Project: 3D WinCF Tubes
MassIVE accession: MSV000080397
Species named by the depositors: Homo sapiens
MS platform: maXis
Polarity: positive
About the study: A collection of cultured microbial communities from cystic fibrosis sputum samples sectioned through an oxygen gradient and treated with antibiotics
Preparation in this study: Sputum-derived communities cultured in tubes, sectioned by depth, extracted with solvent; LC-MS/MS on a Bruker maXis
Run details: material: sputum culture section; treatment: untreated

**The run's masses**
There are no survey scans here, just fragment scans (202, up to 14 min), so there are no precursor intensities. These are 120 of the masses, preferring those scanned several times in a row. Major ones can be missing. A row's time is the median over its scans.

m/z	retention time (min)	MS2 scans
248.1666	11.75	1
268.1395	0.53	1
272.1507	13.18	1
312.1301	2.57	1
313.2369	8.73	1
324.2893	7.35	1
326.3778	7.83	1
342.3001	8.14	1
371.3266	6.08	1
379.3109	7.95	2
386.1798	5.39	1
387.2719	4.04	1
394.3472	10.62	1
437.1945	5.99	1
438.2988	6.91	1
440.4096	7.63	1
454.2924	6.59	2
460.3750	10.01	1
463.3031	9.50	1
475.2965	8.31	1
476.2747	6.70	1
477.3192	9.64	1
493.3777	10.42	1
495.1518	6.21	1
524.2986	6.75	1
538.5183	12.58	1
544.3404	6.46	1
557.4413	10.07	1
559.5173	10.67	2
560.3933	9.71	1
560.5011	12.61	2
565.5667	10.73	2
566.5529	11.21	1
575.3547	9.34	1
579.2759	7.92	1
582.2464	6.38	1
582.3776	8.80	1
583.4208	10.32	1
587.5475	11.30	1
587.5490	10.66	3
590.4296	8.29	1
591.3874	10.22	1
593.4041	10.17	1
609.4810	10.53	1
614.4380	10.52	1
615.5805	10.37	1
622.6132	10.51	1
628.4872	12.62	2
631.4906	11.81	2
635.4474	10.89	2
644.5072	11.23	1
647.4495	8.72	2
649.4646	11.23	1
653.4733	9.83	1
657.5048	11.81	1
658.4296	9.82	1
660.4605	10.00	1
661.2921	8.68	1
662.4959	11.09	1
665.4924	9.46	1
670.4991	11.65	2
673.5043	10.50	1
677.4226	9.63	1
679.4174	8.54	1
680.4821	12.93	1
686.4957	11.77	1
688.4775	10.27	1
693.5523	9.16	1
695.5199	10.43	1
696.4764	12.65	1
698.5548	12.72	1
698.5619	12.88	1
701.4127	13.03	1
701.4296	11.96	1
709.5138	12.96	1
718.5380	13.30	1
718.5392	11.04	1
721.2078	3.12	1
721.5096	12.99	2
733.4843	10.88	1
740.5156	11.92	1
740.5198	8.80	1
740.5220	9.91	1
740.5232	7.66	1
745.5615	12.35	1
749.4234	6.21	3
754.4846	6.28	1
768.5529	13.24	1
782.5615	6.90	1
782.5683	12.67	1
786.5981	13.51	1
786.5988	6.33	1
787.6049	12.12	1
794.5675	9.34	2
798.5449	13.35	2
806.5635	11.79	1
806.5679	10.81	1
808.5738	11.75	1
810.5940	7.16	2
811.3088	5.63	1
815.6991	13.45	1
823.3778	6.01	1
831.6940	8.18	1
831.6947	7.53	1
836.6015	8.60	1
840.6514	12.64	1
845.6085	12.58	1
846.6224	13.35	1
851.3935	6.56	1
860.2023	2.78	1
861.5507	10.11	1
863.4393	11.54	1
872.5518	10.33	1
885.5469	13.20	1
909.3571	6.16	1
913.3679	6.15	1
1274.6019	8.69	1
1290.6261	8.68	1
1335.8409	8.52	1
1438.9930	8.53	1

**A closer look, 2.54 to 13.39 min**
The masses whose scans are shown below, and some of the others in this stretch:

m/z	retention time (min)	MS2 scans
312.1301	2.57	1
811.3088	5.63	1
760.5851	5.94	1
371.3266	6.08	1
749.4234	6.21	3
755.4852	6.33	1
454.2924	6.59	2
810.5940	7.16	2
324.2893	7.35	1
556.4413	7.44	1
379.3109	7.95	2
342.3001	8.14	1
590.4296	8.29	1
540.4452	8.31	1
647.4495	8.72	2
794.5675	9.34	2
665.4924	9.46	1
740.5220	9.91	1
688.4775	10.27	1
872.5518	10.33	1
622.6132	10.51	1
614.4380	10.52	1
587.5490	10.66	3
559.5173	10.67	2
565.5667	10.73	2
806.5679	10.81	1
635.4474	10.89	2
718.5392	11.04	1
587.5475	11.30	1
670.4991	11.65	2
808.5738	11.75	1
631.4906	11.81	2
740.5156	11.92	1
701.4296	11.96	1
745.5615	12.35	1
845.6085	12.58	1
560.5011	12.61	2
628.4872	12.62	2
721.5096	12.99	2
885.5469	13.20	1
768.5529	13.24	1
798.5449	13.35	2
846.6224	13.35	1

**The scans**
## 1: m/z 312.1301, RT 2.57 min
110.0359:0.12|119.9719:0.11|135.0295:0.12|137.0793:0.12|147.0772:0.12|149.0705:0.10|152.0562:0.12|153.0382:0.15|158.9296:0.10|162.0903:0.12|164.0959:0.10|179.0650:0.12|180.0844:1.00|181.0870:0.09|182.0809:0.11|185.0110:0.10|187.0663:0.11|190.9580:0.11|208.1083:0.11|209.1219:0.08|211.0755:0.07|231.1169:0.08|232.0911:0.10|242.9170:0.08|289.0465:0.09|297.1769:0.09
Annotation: [M+H]+ of C12H17N5O5; a weak lead is CCNc1nc2c(ncn2C2OC(CO)C(O)C2O)c(=O)[nH]1 or something close to it. (p = 0.51).
Peak formulas, by exact mass:
- 147.0772: C5H11N2O3+
- 149.0705: C8H9N2O+
- 162.0903: C10H12NO+
- 179.0650: C5H11N2O5+
- 182.0809: C9H12NO3+
- 208.1083: C10H14N3O2+
- 232.0911: C8H14N3O5+ (loss of C4H4N2)

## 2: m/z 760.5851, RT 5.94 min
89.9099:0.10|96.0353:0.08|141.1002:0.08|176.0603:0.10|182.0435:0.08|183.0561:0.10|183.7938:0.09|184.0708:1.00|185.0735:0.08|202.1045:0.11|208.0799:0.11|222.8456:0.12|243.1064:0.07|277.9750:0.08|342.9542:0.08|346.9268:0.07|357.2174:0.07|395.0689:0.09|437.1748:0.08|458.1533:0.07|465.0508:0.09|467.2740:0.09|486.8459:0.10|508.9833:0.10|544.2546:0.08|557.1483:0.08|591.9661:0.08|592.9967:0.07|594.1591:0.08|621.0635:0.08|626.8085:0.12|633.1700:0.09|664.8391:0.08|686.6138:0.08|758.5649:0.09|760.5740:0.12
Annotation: Level 3: PC 34:1 | C42H82NO8P | [M+H]+. Only the total of carbons and double bonds is known.
Peak formulas, by exact mass:
- 182.0435: C8H8NO4+
- 467.2740: C22H44O8P+
- 760.5740: C42H83NO8P+ (precursor)

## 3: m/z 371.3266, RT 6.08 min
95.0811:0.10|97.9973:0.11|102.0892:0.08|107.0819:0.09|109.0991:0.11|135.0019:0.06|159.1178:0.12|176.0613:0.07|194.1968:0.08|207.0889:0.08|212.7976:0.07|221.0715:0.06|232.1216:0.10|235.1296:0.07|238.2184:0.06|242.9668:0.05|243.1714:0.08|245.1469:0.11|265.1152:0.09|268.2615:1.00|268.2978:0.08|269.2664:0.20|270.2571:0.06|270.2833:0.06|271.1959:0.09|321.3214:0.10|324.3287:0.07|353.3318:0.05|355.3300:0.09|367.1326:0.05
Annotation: Ion formula C21H43N2O3+; adduct and structure open. (p = 0.98).
Peak formulas, by exact mass:
- 107.0819: C3H11N2O2+
- 243.1714: C12H23N2O3+
- 268.2615: C17H34NO+
- 268.2978: C18H38N+

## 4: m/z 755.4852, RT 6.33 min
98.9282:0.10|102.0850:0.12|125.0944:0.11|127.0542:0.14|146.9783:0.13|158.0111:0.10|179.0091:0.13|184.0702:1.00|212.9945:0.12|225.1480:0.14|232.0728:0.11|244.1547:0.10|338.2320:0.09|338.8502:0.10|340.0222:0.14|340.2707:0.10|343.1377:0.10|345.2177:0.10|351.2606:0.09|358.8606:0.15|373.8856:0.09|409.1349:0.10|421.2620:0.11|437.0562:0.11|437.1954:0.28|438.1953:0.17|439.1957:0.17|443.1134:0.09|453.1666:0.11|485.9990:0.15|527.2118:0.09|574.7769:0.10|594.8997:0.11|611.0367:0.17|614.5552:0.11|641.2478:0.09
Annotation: By mass alone: 127.0542 C10H7+. No formula scored well. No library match.

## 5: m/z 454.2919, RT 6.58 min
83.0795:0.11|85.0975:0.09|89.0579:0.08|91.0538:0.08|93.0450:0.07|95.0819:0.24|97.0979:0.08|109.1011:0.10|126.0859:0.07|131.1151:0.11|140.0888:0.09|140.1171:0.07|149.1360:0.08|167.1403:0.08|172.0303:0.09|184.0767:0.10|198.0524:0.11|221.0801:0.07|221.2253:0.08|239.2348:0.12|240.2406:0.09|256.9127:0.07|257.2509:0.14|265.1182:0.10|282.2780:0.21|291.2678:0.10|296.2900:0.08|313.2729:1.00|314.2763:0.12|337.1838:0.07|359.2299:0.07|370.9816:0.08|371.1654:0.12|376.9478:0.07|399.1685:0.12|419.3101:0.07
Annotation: Ion formula C21H45NO7P+; adduct and structure open. (p = 0.99).
Peak formulas, by exact mass:
- 91.0538: C7H7+
- 109.1011: C8H13+
- 198.0524: C5H13NO5P+
- 221.0801: C12H13O4+
- 221.2253: C16H29+
- 239.2348: C16H31O+
- 265.1182: C11H22O5P+
- 282.2780: C18H36NO+
- 291.2678: C20H35O+
- 313.2729: C19H37O3+

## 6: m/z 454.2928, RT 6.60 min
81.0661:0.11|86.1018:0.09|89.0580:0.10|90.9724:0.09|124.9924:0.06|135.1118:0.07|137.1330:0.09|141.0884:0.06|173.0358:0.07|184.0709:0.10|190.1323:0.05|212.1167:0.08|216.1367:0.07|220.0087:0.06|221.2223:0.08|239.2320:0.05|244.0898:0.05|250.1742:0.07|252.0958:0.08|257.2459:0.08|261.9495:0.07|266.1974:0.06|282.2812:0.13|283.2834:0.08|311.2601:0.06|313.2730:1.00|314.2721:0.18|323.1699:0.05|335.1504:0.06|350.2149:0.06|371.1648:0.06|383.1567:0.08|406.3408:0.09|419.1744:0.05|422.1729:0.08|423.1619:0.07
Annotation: Ion formula C21H45NO7P+; adduct and structure open. (p = 0.98). Likely class: Glycerophospholipids.
Peak formulas, by exact mass:
- 137.1330: C10H17+
- 173.0358: C7H10O3P+
- 216.1367: C14H18NO+
- 257.2459: C16H33O2+
- 313.2730: C19H37O3+

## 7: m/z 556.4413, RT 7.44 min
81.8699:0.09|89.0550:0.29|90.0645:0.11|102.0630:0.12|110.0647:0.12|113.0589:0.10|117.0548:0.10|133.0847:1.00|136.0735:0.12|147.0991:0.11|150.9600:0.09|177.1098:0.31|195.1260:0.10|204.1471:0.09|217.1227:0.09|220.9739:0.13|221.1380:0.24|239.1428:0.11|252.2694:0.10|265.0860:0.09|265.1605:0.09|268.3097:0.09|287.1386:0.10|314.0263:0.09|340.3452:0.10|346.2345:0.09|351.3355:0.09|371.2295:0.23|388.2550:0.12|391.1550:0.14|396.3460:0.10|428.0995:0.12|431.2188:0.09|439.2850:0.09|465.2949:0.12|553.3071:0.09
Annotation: C28H62NO9+; most likely C28H58O9 as [M+NH4]+. No structure assigned. (p = 0.90).
Peak formulas, by exact mass:
- 113.0589: C6H9O2+
- 117.0548: C5H9O3+
- 133.0847: C6H13O3+
- 217.1227: C14H17O2+
- 221.1380: C10H21O5+
- 239.1428: C17H19O+
- 252.2694: C17H34N+
- 371.2295: C16H35O9+
Possible structures for C28H58O9 [M+NH4]+ (probability):
- Octaethylene glycol monododecyl ether, CCCCCCCCCCCCOCCOCCOCCOCCOCCOCCOCCOCCO 0.50
- none of these 0.50

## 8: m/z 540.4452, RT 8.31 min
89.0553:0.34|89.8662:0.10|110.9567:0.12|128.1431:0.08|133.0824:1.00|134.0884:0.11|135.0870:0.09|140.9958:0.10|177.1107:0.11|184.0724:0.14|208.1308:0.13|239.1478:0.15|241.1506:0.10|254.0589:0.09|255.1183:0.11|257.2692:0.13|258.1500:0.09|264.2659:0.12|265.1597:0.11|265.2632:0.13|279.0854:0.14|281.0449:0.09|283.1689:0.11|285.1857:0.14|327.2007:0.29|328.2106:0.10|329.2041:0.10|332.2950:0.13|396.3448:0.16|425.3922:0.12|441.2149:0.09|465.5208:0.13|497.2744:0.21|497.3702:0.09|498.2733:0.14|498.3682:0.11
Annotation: Best ion formula, uncertain: C28H62NO8+. Much of the strong signal is not assigned to this ion.

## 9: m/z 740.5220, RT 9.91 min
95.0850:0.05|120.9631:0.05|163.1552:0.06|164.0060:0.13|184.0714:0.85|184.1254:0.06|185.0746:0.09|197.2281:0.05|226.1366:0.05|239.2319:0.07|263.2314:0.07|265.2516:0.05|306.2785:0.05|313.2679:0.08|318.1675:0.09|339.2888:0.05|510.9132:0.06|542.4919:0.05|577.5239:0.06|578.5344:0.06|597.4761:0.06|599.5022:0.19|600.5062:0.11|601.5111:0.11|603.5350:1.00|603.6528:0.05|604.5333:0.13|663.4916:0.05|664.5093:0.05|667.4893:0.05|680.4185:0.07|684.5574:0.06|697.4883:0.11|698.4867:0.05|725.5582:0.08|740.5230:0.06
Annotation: Ion formula C41H75NO8P+; adduct and structure open. (p = 0.99).
Peak formulas, by exact mass:
- 95.0850: C7H11+
- 265.2516: C18H33O+
- 306.2785: C20H36NO+
- 339.2888: C21H39O3+
- 542.4919: C36H64NO2+
- 599.5022: C39H67O4+
- 600.5062: C35H71NO4P+
- 603.5350: C39H71O4+
- 663.4916: C36H72O8P+ (loss of C5H3N)
- 740.5230: C41H75NO8P+ (precursor)

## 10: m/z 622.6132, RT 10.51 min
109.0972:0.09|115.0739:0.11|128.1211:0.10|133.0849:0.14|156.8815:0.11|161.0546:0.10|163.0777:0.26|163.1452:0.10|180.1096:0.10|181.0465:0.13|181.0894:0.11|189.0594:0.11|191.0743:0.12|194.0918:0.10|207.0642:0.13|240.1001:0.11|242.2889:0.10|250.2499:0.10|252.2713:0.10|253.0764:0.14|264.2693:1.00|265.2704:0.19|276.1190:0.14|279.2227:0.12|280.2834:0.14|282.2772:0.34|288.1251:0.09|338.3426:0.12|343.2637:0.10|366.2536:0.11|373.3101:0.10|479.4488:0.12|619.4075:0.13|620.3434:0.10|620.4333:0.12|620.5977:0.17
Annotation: Cer 18:1;O2/22:0, C40H79NO3, [M+H]+; ceramide by its class-specific fragments. Double-bond positions are not determined.
Peak formulas, by exact mass:
- 115.0739: C6H11O2+
- 250.2499: C17H32N+
- 264.2693: C18H34N+
- 282.2772: C18H36NO+
- 338.3426: C22H44NO+

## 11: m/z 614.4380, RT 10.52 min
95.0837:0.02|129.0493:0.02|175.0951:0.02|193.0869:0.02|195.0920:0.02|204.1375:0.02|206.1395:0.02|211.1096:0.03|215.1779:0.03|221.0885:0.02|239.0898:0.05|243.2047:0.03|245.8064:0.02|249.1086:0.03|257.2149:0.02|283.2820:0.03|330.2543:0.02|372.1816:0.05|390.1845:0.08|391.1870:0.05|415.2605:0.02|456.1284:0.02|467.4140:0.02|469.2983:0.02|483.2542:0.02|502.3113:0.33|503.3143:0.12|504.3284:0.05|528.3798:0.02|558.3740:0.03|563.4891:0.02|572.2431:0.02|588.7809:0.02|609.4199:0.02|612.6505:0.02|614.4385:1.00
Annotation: Tentative formulas, best first: C32H60N3O8+, score 0.14. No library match.

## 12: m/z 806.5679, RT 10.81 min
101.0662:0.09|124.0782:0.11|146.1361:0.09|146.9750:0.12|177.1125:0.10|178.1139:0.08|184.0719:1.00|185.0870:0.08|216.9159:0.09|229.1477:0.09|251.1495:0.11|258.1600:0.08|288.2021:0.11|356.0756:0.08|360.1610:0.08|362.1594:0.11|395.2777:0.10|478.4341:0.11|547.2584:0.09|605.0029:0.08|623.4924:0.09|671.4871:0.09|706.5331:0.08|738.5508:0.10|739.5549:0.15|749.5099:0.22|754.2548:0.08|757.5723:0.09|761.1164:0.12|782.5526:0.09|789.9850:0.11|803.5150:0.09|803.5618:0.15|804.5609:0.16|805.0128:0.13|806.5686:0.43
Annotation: Level 3: PC 38:6 | C46H80NO8P | [M+H]+. Sum composition; the individual chains are not resolved.
Peak formulas, by exact mass:
- 395.2777: C23H39O5+
- 478.4341: C27H61NO3P+
- 739.5549: C43H80O7P+ (loss of C3HNO)
- 749.5099: C43H74O8P+ (loss of C3H7N)
- 806.5686: C46H81NO8P+ (precursor)

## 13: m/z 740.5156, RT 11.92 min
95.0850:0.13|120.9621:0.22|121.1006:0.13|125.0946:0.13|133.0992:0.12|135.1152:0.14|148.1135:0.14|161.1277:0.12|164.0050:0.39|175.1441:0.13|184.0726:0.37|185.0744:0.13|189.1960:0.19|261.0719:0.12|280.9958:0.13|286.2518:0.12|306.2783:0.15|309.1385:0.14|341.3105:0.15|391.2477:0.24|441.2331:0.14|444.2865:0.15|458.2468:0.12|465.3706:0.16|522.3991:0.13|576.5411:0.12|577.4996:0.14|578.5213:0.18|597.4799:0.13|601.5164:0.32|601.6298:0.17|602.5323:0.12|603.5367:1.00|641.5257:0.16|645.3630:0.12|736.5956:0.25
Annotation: By mass alone: 121.1006 C9H13+, 95.0850 C7H11+. No formula scored well. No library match.

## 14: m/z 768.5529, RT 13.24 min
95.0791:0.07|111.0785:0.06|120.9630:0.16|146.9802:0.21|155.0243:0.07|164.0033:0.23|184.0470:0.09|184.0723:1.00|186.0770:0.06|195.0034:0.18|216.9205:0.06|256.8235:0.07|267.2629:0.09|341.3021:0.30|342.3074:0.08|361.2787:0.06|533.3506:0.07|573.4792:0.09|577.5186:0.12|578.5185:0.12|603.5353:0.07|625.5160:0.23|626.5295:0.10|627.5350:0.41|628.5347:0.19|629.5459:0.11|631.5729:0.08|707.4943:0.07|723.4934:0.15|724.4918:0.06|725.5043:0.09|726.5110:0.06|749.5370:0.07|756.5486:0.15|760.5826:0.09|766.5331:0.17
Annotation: Best ion formula, uncertain: C43H79NO8P+. (p = 0.86).
Peak formulas, by exact mass:
- 195.0034: C5H8O6P+
- 341.3021: C21H41O3+
- 577.5186: C37H69O4+
- 603.5353: C39H71O4+
- 627.5350: C41H71O4+
- 629.5459: C41H73O4+
- 707.4943: C41H72O7P+ (loss of C2H7NO)
- 723.4934: C41H72O8P+ (loss of C2H7N)
- 724.4918: C40H71NO8P+ (loss of C3H8)
- 725.5043: C41H74O8P+ (loss of C2H5N)

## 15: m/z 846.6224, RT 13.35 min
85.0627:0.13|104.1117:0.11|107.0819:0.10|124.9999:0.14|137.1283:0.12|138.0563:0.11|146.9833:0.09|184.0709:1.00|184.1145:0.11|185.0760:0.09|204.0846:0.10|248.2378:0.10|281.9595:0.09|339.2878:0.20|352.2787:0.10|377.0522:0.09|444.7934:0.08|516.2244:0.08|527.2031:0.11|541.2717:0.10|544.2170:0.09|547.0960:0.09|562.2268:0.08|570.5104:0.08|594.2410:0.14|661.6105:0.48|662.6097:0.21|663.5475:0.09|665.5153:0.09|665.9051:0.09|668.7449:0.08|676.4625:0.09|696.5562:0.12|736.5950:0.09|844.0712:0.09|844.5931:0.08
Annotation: C46H89NO10P+; most likely C46H88NO10P as [M+H]+. No structure assigned. (p = 0.87). Likely class: Glycerophospholipids.
Peak formulas, by exact mass:
- 124.9999: C2H6O4P+
- 146.9833: C4H4O4P+
- 204.0846: C8H14NO5+
- 248.2378: C17H30N+
- 339.2878: C21H39O3+
- 570.5104: C34H68NO5+
- 661.6105: C43H81O4+
- 663.5475: C41H76O4P+

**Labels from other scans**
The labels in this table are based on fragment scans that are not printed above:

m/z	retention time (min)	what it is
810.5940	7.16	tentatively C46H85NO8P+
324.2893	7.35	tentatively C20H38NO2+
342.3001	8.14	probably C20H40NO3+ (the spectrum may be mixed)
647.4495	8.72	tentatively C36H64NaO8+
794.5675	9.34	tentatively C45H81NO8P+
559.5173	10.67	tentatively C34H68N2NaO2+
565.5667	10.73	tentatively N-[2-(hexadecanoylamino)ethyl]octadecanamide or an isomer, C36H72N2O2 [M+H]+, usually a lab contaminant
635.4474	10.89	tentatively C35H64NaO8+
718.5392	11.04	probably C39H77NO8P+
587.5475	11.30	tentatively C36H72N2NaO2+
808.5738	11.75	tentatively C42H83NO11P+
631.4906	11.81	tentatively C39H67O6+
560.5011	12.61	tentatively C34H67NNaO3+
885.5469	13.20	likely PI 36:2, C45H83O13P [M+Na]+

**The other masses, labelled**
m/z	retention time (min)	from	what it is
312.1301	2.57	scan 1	tentatively CCNc1nc2c(ncn2C2OC(CO)C(O)C2O)c(=O)[nH]1 or an isomer, C12H17N5O5 [M+H]+
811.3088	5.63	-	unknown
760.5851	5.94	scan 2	PC 34:1, C42H82NO8P [M+H]+
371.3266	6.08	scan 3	C21H43N2O3+
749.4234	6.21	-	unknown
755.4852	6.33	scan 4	unknown
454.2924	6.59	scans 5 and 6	C21H45NO7P+
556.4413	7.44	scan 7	probably C28H58O9 [M+NH4]+
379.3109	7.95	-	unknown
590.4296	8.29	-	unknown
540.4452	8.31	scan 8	tentatively C28H62NO8+ (the spectrum may be mixed)
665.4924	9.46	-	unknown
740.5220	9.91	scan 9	C41H75NO8P+
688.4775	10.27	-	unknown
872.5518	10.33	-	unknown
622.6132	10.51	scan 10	Cer 18:1;O2/22:0, C40H79NO3 [M+H]+
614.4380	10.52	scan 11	unknown
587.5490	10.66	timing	probably [M+Na]+ of the molecule that gives 565.5667 (tentatively N-[2-(hexadecanoylamino)ethyl]octadecanamide or an isomer), usually a lab contaminant
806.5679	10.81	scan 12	PC 38:6, C46H80NO8P [M+H]+
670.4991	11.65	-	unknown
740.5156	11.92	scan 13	unknown
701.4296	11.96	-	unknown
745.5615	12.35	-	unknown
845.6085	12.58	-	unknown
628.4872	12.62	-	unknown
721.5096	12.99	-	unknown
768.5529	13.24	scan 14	tentatively C43H79NO8P+
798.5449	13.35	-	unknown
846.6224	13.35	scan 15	probably C46H88NO10P [M+H]+

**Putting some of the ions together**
- At 10.73 min, 2 masses probably come from one molecule, tentatively N-[2-(hexadecanoylamino)ethyl]octadecanamide or an isomer (C36H72N2O2), usually a lab contaminant: 565.5667 [M+H]+ and 587.5490 [M+Na]+.